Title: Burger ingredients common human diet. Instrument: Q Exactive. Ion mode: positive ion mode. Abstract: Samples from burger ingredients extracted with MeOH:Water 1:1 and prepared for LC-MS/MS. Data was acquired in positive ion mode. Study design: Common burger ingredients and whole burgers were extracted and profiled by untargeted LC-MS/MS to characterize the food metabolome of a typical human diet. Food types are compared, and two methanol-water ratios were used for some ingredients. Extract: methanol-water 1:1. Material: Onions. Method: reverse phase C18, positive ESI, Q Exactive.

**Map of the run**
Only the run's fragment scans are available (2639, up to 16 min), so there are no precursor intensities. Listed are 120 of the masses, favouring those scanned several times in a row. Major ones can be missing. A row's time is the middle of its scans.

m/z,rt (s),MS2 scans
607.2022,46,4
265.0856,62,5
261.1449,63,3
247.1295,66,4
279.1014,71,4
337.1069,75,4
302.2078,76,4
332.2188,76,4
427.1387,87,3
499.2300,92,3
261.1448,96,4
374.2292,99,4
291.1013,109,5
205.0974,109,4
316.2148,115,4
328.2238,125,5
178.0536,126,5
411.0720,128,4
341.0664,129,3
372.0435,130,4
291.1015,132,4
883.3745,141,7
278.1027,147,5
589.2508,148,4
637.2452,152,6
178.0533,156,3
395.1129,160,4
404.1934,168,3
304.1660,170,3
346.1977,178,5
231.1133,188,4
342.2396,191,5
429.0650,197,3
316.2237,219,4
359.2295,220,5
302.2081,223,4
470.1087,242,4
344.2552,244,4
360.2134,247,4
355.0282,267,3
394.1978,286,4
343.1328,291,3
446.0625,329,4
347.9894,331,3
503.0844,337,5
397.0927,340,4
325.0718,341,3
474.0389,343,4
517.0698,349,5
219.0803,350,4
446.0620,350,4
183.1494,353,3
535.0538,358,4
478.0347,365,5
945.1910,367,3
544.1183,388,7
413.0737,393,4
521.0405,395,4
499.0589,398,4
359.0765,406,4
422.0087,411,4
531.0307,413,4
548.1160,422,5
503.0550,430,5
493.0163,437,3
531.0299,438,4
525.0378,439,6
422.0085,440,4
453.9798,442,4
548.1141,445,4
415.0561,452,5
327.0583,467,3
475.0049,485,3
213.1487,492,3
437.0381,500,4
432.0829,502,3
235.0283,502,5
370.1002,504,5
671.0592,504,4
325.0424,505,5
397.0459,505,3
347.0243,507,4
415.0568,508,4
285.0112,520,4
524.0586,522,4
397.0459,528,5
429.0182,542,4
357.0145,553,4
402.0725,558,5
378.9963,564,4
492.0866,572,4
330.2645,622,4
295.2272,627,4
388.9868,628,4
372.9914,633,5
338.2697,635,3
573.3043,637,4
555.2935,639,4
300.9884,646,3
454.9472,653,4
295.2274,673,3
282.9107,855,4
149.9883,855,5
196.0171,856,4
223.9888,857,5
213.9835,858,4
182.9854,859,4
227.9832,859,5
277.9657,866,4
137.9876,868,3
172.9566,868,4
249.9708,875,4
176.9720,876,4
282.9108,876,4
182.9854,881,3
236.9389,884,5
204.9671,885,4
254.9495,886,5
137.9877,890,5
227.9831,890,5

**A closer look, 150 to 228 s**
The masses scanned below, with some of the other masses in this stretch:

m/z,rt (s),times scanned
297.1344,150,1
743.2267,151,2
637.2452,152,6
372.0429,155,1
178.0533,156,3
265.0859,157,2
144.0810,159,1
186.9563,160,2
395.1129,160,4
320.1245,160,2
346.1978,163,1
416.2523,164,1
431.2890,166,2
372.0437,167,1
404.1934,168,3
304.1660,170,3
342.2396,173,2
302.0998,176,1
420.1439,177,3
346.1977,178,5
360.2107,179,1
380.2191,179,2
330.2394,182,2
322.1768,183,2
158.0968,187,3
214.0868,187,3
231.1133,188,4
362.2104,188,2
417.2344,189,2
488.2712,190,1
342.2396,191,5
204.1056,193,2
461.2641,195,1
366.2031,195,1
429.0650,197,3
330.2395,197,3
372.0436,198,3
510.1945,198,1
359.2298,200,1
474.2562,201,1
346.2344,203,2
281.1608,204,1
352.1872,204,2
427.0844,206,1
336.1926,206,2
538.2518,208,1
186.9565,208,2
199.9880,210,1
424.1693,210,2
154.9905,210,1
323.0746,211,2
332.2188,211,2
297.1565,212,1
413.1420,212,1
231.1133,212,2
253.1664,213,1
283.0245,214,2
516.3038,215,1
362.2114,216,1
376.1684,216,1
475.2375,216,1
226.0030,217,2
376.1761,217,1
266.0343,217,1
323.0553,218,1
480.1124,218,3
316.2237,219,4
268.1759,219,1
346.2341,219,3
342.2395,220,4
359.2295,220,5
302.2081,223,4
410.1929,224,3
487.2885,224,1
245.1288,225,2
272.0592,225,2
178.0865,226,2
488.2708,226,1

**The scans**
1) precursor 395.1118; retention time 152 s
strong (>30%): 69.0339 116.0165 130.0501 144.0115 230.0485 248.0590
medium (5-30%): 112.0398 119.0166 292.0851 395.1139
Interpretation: Tentative composition C14H23N2O9S+.

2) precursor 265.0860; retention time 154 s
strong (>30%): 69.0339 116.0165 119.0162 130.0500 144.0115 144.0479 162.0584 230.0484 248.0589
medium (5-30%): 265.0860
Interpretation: Precursor loses NH3 to 248.0589, H2O + NH3 to 230.0484. Assigned product ions: 248.0589 C9H14NO5S+, 230.0484 C9H12NO4S+, 144.0115 C5H6NO2S+, 130.0500 C5H8NO3+, 119.0162 C4H7O2S+, 69.0339 C4H5O+. [M+H]+ of C9H16N2O5S; probably CC(CSCC(N)C(=O)NCC(=O)O)C(=O)O or a near isomer.

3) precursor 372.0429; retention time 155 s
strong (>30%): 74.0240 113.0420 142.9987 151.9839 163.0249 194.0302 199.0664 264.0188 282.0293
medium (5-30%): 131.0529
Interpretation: Fragments with one fitting formula: 74.0240 C2H4NO2+.

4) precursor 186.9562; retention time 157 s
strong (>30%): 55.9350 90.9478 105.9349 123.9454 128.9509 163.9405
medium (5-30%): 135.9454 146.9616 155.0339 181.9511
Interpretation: Reads as inorganic or metal-containing ion.

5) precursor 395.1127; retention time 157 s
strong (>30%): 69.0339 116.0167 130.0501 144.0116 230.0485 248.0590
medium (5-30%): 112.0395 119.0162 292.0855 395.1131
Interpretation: Tentative composition C14H23N2O9S+.

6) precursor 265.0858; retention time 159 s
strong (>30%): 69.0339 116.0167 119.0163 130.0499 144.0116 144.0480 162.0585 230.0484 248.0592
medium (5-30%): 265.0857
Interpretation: Precursor loses NH3 to 248.0592, H2O + NH3 to 230.0484. Peaks explained: 248.0592 C9H14NO5S+, 230.0484 C9H12NO4S+, 144.0116 C5H6NO2S+, 130.0499 C5H8NO3+, 119.0163 C4H7O2S+, 69.0339 C4H5O+. [M+H]+ of C9H16N2O5S; probably CC(CSCC(N)C(=O)NCC(=O)O)C(=O)O or a near isomer. Class: Carboxylic acids and derivatives.

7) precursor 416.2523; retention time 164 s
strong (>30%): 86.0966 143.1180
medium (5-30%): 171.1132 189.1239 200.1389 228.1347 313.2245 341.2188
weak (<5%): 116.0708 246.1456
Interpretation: Likely formula C18H33N5O6 ([M+H]+, ion C18H34N5O6+). This scan alone may not settle the call.

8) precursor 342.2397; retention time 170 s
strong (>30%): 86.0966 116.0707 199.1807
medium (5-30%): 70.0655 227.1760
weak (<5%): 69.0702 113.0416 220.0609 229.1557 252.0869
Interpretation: [M+H]+ of C17H31N3O4; a weak lead is Ile-Ile-Pro, CCC(C)C(N)C(=O)NC(C(=O)N1CCCC1C(=O)O)C(C)CC or something close to it. Class: Carboxylic acids and derivatives.
Candidates for C17H31N3O4 [M+H]+, with the chance of each:
  Ile-Ile-Pro, CCC(C)C(N)C(=O)NC(C(=O)N1CCCC1C(=O)O)C(C)CC (0.25)
  Ile-Leu-Pro, CCC(C)C(N)C(=O)NC(CC(C)C)C(=O)N1CCCC1C(=O)O (0.08)
  Leu-Ile-Pro, CCC(C)C(NC(=O)C(N)CC(C)C)C(=O)N1CCCC1C(=O)O (0.05)
  Leu-Leu-Pro, CC(C)CC(N)C(=O)NC(CC(C)C)C(=O)N1CCCC1C(=O)O (0.05)
  something else (0.57)

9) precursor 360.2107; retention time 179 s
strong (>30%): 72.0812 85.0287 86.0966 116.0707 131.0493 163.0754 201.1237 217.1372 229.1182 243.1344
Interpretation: Fragments with one fitting formula: 116.0707 C5H10NO2+, 86.0966 C5H12N+, 85.0287 C4H5O2+, 72.0812 C4H10N+. Possible markers: 86.0966 (leucine or isoleucine immonium).

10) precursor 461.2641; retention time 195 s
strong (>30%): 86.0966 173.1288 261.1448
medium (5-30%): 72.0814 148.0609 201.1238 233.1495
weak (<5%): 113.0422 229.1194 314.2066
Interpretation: Fragments with one fitting formula: 173.1288 C8H17N2O2+, 148.0609 C5H10NO4+, 86.0966 C5H12N+, 72.0814 C4H10N+. Possible markers: 86.0966 (leucine or isoleucine immonium).

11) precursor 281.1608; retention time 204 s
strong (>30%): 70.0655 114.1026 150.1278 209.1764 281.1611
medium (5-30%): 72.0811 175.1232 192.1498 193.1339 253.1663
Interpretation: Peaks explained: 209.1764 C11H21N4+, 150.1278 C10H16N+, 70.0655 C4H8N+. Ion C13H21N4O3+; neutral C13H20N4O3, RDBE 6; structure open.

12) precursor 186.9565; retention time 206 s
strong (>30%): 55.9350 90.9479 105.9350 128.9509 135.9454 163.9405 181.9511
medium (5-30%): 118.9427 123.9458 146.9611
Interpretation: Reads as inorganic or metal-containing ion.

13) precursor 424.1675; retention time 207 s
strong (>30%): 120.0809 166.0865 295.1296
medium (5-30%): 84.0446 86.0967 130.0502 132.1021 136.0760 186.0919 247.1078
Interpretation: Fragments with one fitting formula: 166.0865 C9H12NO2+, 136.0760 C8H10NO+, 120.0809 C8H10N+, 86.0967 C5H12N+, 84.0446 C4H6NO+. Possible markers: 136.0760 (tyrosine immonium), 120.0809 (phenylalanine immonium), 86.0967 (leucine or isoleucine immonium).

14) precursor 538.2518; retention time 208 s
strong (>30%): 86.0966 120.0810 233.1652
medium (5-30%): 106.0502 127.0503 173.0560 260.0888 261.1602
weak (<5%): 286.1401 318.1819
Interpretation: Likely formula C24H35N5O9 ([M+H]+, ion C24H36N5O9+).

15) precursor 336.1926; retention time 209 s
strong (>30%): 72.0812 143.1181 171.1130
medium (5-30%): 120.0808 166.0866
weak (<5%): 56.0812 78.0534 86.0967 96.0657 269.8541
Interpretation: [M+H]+ of C17H25N3O4; a weak lead is Ala-Val-Phe, CC(N)C(=O)NC(C(=O)NC(Cc1ccccc1)C(=O)O)C(C)C or something close to it.
Candidates for C17H25N3O4 [M+H]+, with the chance of each:
  Ala-Val-Phe, CC(N)C(=O)NC(C(=O)NC(Cc1ccccc1)C(=O)O)C(C)C (0.25)
  Val-Ala-Phe, CC(NC(=O)C(N)C(C)C)C(=O)NC(Cc1ccccc1)C(=O)O (0.07)
  something else (0.68)

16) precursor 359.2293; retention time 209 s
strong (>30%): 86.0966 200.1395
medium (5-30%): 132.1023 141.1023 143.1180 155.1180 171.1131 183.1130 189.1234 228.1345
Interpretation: Peaks explained: 200.1395 C9H18N3O2+, 86.0966 C5H12N+. Likely formula C16H30N4O5 ([M+H]+, ion C16H31N4O5+). Class: Polypeptides.
Candidates for C16H30N4O5 [M+H]+, with the chance of each:
  Asn-Ile-Ile, CCC(C)C(NC(=O)C(NC(=O)C(N)CC(N)=O)C(C)CC)C(=O)O (0.10)
  Asn-Ile-Leu, CCC(C)C(NC(=O)C(N)CC(N)=O)C(=O)NC(CC(C)C)C(=O)O (0.04)
  Asn-Leu-Ile, CCC(C)C(NC(=O)C(CC(C)C)NC(=O)C(N)CC(N)=O)C(=O)O (0.04)
  something else (0.82)

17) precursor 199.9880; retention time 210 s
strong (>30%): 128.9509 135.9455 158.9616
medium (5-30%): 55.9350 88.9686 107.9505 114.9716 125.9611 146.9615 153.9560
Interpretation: Reads as inorganic or metal-containing ion.

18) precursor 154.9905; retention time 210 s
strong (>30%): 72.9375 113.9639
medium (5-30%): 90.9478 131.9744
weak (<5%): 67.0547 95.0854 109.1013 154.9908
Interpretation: Reads as inorganic or metal-containing ion.

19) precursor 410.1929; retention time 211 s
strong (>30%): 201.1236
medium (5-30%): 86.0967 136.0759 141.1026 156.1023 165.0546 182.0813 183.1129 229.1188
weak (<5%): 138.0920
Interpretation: [M+H]+ of C19H27N3O7; a weak lead is Asp-Ile-Tyr, CCC(C)C(NC(=O)C(N)CC(=O)O)C(=O)NC(Cc1ccc(O)cc1)C(=O)O or something close to it. Class: Polypeptides.
Candidates for C19H27N3O7 [M+H]+, with the chance of each:
  Asp-Ile-Tyr, CCC(C)C(NC(=O)C(N)CC(=O)O)C(=O)NC(Cc1ccc(O)cc1)C(=O)O (0.32)
  Asp-Leu-Tyr, CC(C)CC(NC(=O)C(N)CC(=O)O)C(=O)NC(Cc1ccc(O)cc1)C(=O)O (0.08)
  something else (0.60)

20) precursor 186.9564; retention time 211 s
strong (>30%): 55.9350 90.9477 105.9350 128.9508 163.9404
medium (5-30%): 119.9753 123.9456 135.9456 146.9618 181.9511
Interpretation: Reads as inorganic or metal-containing ion.

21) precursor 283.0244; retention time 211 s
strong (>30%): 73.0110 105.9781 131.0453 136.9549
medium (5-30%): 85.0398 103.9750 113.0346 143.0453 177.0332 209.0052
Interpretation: Fragments with one fitting formula: 143.0453 C5H7N2O3+, 113.0346 C4H5N2O2+, 85.0398 C3H5N2O+.

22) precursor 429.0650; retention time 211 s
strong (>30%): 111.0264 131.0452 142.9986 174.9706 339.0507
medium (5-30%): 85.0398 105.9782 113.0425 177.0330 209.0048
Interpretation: Fragments with one fitting formula: 85.0398 C3H5N2O+.

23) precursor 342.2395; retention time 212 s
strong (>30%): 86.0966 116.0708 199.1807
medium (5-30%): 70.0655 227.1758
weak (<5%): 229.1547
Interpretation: [M+H]+ of C17H31N3O4; a weak lead is Ile-Ile-Pro, CCC(C)C(N)C(=O)NC(C(=O)N1CCCC1C(=O)O)C(C)CC or something close to it. Class: Carboxylic acids and derivatives.
Candidates for C17H31N3O4 [M+H]+, with the chance of each:
  Ile-Ile-Pro, CCC(C)C(N)C(=O)NC(C(=O)N1CCCC1C(=O)O)C(C)CC (0.25)
  Ile-Leu-Pro, CCC(C)C(N)C(=O)NC(CC(C)C)C(=O)N1CCCC1C(=O)O (0.08)
  Leu-Ile-Pro, CCC(C)C(NC(=O)C(N)CC(C)C)C(=O)N1CCCC1C(=O)O (0.05)
  Leu-Leu-Pro, CC(C)CC(N)C(=O)NC(CC(C)C)C(=O)N1CCCC1C(=O)O (0.05)
  something else (0.57)

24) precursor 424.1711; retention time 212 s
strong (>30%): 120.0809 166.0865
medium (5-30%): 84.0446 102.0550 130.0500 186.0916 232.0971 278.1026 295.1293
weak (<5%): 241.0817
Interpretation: Likely formula C19H25N3O8 ([M+H]+, ion C19H26N3O8+). Class: Carboxylic acids and derivatives.
Candidates for C19H25N3O8 [M+H]+, with the chance of each:
  NC(CCC(=O)NC(CCC(=O)NC(Cc1ccccc1)C(=O)O)C(=O)O)C(=O)O (in silico) (0.17)
  NC(CCC(=O)NC(CCC(=O)O)C(=O)NC(Cc1ccccc1)C(=O)O)C(=O)O (in silico) (0.03)
  something else (0.80)

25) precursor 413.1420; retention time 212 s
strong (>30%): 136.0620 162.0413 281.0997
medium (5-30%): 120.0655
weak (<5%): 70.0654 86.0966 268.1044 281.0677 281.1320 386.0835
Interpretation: Precursor loses C5H8O4 to 281.0997. [M+H]+ of C15H20N6O8, probably N6-Threonylcarbamoyladenosine, CC(O)C(NC(=O)Nc1ncnc2c1ncn2C1OC(CO)C(O)C1O)C(=O)O. Class: Purine nucleosides.
Candidates for C15H20N6O8 [M+H]+, with the chance of each:
  N6-Threonylcarbamoyladenosine, CC(O)C(NC(=O)Nc1ncnc2c1ncn2C1OC(CO)C(O)C1O)C(=O)O (0.76)
  something else (0.24)

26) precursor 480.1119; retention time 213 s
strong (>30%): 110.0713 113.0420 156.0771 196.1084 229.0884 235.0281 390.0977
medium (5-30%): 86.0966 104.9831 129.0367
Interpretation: Fragments with one fitting formula: 156.0771 C6H10N3O2+, 110.0713 C5H8N3+, 86.0966 C5H12N+. Possible markers: 110.0713 (histidine immonium), 86.0966 (leucine or isoleucine immonium). Candidate ion formulas, none certain: C17H26N3O9S2+, score 0.11.

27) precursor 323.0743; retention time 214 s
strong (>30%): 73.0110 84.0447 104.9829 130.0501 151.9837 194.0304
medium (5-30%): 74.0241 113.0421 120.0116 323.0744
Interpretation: Precursor loses C5H7NO3 to 194.0304. [M+H]+ of C11H18N2O5S2, probably gamma-glutamyl-S-allylmercaptocysteine, C=CCSSCC(NC(=O)CCC(N)C(=O)O)C(=O)O. Class: Carboxylic acids and derivatives.
Candidates for C11H18N2O5S2 [M+H]+, with the chance of each:
  gamma-glutamyl-S-allylmercaptocysteine, C=CCSSCC(NC(=O)CCC(N)C(=O)O)C(=O)O (0.73)
  something else (0.27)

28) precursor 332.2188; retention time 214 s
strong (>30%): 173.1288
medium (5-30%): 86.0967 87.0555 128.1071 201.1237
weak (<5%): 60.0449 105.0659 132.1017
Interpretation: Fragments: 173.1288 C8H17N2O2+, 86.0967 C5H12N+. Likely formula C15H29N3O5 ([M+H]+, ion C15H30N3O5+). Class: Carboxylic acids and derivatives.
Candidates for C15H29N3O5 [M+H]+, with the chance of each:
  Ser-Ile-Ile, CCC(C)C(NC(=O)C(NC(=O)C(N)CO)C(C)CC)C(=O)O (0.16)
  Ser-Ile-Leu, CCC(C)C(NC(=O)C(N)CO)C(=O)NC(CC(C)C)C(=O)O (0.10)
  Ser-Leu-Leu, CC(C)CC(NC(=O)C(CC(C)C)NC(=O)C(N)CO)C(=O)O (0.04)
  Ser-Leu-Ile, CCC(C)C(NC(=O)C(CC(C)C)NC(=O)C(N)CO)C(=O)O (0.04)
  something else (0.66)

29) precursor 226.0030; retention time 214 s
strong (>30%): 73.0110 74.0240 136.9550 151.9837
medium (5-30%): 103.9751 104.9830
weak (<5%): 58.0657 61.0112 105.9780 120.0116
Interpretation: Peaks explained: 151.9837 C3H6NO2S2+, 136.9550 C3H5S3+, 74.0240 C2H4NO2+, 73.0110 C3H5S+. [M+H]+ of C6H11NO2S3, probably 2-amino-3-(prop-2-enyltrisulfanyl)propanoic acid, C=CCSSSCC(N)C(=O)O.
Candidates for C6H11NO2S3 [M+H]+, with the chance of each:
  2-amino-3-(prop-2-enyltrisulfanyl)propanoic acid, C=CCSSSCC(N)C(=O)O (0.78)
  something else (0.22)

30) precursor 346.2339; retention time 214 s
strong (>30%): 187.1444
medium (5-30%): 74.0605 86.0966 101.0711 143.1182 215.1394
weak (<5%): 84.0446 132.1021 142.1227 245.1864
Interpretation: Fragment formulas: 215.1394 C10H19N2O3+, 187.1444 C9H19N2O2+, 86.0966 C5H12N+. Likely formula C16H31N3O5 ([M+H]+, ion C16H32N3O5+). Class: Polypeptides.
Candidates for C16H31N3O5 [M+H]+, with the chance of each:
  Thr-Ile-Ile, CCC(C)C(NC(=O)C(NC(=O)C(N)C(C)O)C(C)CC)C(=O)O (0.13)
  Thr-Ile-Leu, CCC(C)C(NC(=O)C(N)C(C)O)C(=O)NC(CC(C)C)C(=O)O (0.07)
  Thr-Leu-Ile, CCC(C)C(NC(=O)C(CC(C)C)NC(=O)C(N)C(C)O)C(=O)O (0.05)
  something else (0.75)

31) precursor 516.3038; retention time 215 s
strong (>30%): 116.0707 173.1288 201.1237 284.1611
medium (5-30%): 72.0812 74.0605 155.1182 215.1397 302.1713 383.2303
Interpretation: Likely formula C23H41N5O8 ([M+H]+, ion C23H42N5O8+). Class: Carboxylic acids and derivatives.
Candidates for C23H41N5O8 [M+H]+, with the chance of each:
  CC(C)C(NC(=O)C(N)C(C)O)C(=O)NC(C(=O)NC(C(=O)N1CCCC1C(=O)O)C(C)C)C(C)O (in silico) (0.17)
  something else (0.83)

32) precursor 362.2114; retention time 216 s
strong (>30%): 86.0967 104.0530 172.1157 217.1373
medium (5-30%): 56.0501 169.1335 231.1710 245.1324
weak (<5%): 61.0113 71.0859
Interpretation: Likely formula C16H31N3O4S ([M+H]+, ion C16H32N3O4S+). Class: Carboxylic acids and derivatives.

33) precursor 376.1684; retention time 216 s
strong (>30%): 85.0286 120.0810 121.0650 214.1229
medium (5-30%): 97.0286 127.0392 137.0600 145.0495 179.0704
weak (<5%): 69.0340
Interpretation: Fragments with one fitting formula: 137.0600 C8H9O2+, 121.0650 C8H9O+, 120.0810 C8H10N+, 97.0286 C5H5O2+, 85.0286 C4H5O2+. Possible markers: 120.0810 (phenylalanine immonium).

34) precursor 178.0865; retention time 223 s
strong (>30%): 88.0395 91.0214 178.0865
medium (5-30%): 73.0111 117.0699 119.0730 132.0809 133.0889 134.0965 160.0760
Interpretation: Precursor loses CO2 to 134.0965, CH2O2 to 132.0809. Tentative composition C10H12NO2+.

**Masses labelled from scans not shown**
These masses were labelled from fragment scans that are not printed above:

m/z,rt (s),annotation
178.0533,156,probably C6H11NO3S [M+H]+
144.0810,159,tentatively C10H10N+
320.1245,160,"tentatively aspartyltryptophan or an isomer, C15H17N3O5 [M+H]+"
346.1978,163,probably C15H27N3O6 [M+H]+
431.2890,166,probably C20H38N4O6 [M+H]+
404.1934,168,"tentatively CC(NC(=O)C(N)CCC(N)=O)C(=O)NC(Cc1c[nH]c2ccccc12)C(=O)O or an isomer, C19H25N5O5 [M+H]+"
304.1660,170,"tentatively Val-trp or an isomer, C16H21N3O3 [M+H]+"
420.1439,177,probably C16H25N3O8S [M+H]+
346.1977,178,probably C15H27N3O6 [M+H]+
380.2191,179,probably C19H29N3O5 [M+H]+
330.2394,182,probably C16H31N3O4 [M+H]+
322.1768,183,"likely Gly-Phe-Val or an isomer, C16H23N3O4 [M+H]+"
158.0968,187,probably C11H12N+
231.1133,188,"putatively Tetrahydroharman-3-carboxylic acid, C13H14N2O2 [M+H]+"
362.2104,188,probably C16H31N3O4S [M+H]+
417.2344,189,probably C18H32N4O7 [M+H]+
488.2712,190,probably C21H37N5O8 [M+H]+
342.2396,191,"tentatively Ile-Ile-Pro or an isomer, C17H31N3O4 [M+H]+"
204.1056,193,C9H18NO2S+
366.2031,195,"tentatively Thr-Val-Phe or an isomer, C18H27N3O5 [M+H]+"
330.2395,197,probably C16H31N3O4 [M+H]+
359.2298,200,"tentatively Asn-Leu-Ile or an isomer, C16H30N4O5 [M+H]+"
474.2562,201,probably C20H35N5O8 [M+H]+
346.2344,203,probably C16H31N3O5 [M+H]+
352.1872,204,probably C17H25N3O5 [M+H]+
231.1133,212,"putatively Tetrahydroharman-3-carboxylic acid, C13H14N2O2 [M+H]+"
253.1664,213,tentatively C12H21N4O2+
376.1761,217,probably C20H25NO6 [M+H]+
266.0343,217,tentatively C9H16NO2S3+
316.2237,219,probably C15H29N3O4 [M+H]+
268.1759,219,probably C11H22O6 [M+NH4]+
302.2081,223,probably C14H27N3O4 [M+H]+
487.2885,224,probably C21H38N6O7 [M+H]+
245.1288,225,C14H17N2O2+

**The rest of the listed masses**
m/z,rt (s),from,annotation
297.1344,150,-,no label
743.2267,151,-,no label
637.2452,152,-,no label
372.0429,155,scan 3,no label
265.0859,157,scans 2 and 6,"likely CC(CSCC(N)C(=O)NCC(=O)O)C(=O)O or an isomer, C9H16N2O5S [M+H]+"
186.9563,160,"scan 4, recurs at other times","probably an inorganic or metal-containing ion (perhaps background, or a peak's tail)"
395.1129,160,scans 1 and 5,tentatively C14H23N2O9S+
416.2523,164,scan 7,probably C18H33N5O6 [M+H]+
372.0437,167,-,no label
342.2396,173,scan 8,"tentatively Ile-Ile-Pro or an isomer, C17H31N3O4 [M+H]+"
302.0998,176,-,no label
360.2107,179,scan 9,no label
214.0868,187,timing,probably [M+H-NH3]+ of the molecule that gives 231.1133 (putatively Tetrahydroharman-3-carboxylic acid)
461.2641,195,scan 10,no label
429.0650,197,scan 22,no label
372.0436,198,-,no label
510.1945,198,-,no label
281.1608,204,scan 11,C13H21N4O3+
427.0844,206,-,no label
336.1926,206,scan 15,"tentatively Ala-Val-Phe or an isomer, C17H25N3O4 [M+H]+"
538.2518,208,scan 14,probably C24H35N5O9 [M+H]+
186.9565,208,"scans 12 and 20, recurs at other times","probably an inorganic or metal-containing ion (perhaps background, or a peak's tail)"
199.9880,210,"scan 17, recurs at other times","probably an inorganic or metal-containing ion (perhaps background, or a peak's tail)"
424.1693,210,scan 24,probably C19H25N3O8 [M+H]+
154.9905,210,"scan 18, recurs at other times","probably an inorganic or metal-containing ion (perhaps background, or a peak's tail)"
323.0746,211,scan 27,"likely gamma-glutamyl-S-allylmercaptocysteine, C11H18N2O5S2 [M+H]+"
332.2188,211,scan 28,probably C15H29N3O5 [M+H]+
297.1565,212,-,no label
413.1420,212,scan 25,"likely N6-Threonylcarbamoyladenosine, C15H20N6O8 [M+H]+"
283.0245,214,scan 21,no label
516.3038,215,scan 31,probably C23H41N5O8 [M+H]+
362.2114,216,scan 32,probably C16H31N3O4S [M+H]+
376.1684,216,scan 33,no label
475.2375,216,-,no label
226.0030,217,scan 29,"likely 2-amino-3-(prop-2-enyltrisulfanyl)propanoic acid, C6H11NO2S3 [M+H]+"
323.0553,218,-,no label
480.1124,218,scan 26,no label
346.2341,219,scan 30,probably C16H31N3O5 [M+H]+
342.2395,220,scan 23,"tentatively Ile-Ile-Pro or an isomer, C17H31N3O4 [M+H]+"
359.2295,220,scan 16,probably C16H30N4O5 [M+H]+
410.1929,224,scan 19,"tentatively Asp-Ile-Tyr or an isomer, C19H27N3O7 [M+H]+"
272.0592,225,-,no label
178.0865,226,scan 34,tentatively C10H12NO2+
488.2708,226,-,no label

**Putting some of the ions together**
- At 188 s, 2 masses probably come from one molecule, putatively Tetrahydroharman-3-carboxylic acid (C13H14N2O2): 231.1133 [M+H]+ and 214.0868 [M+H-NH3]+.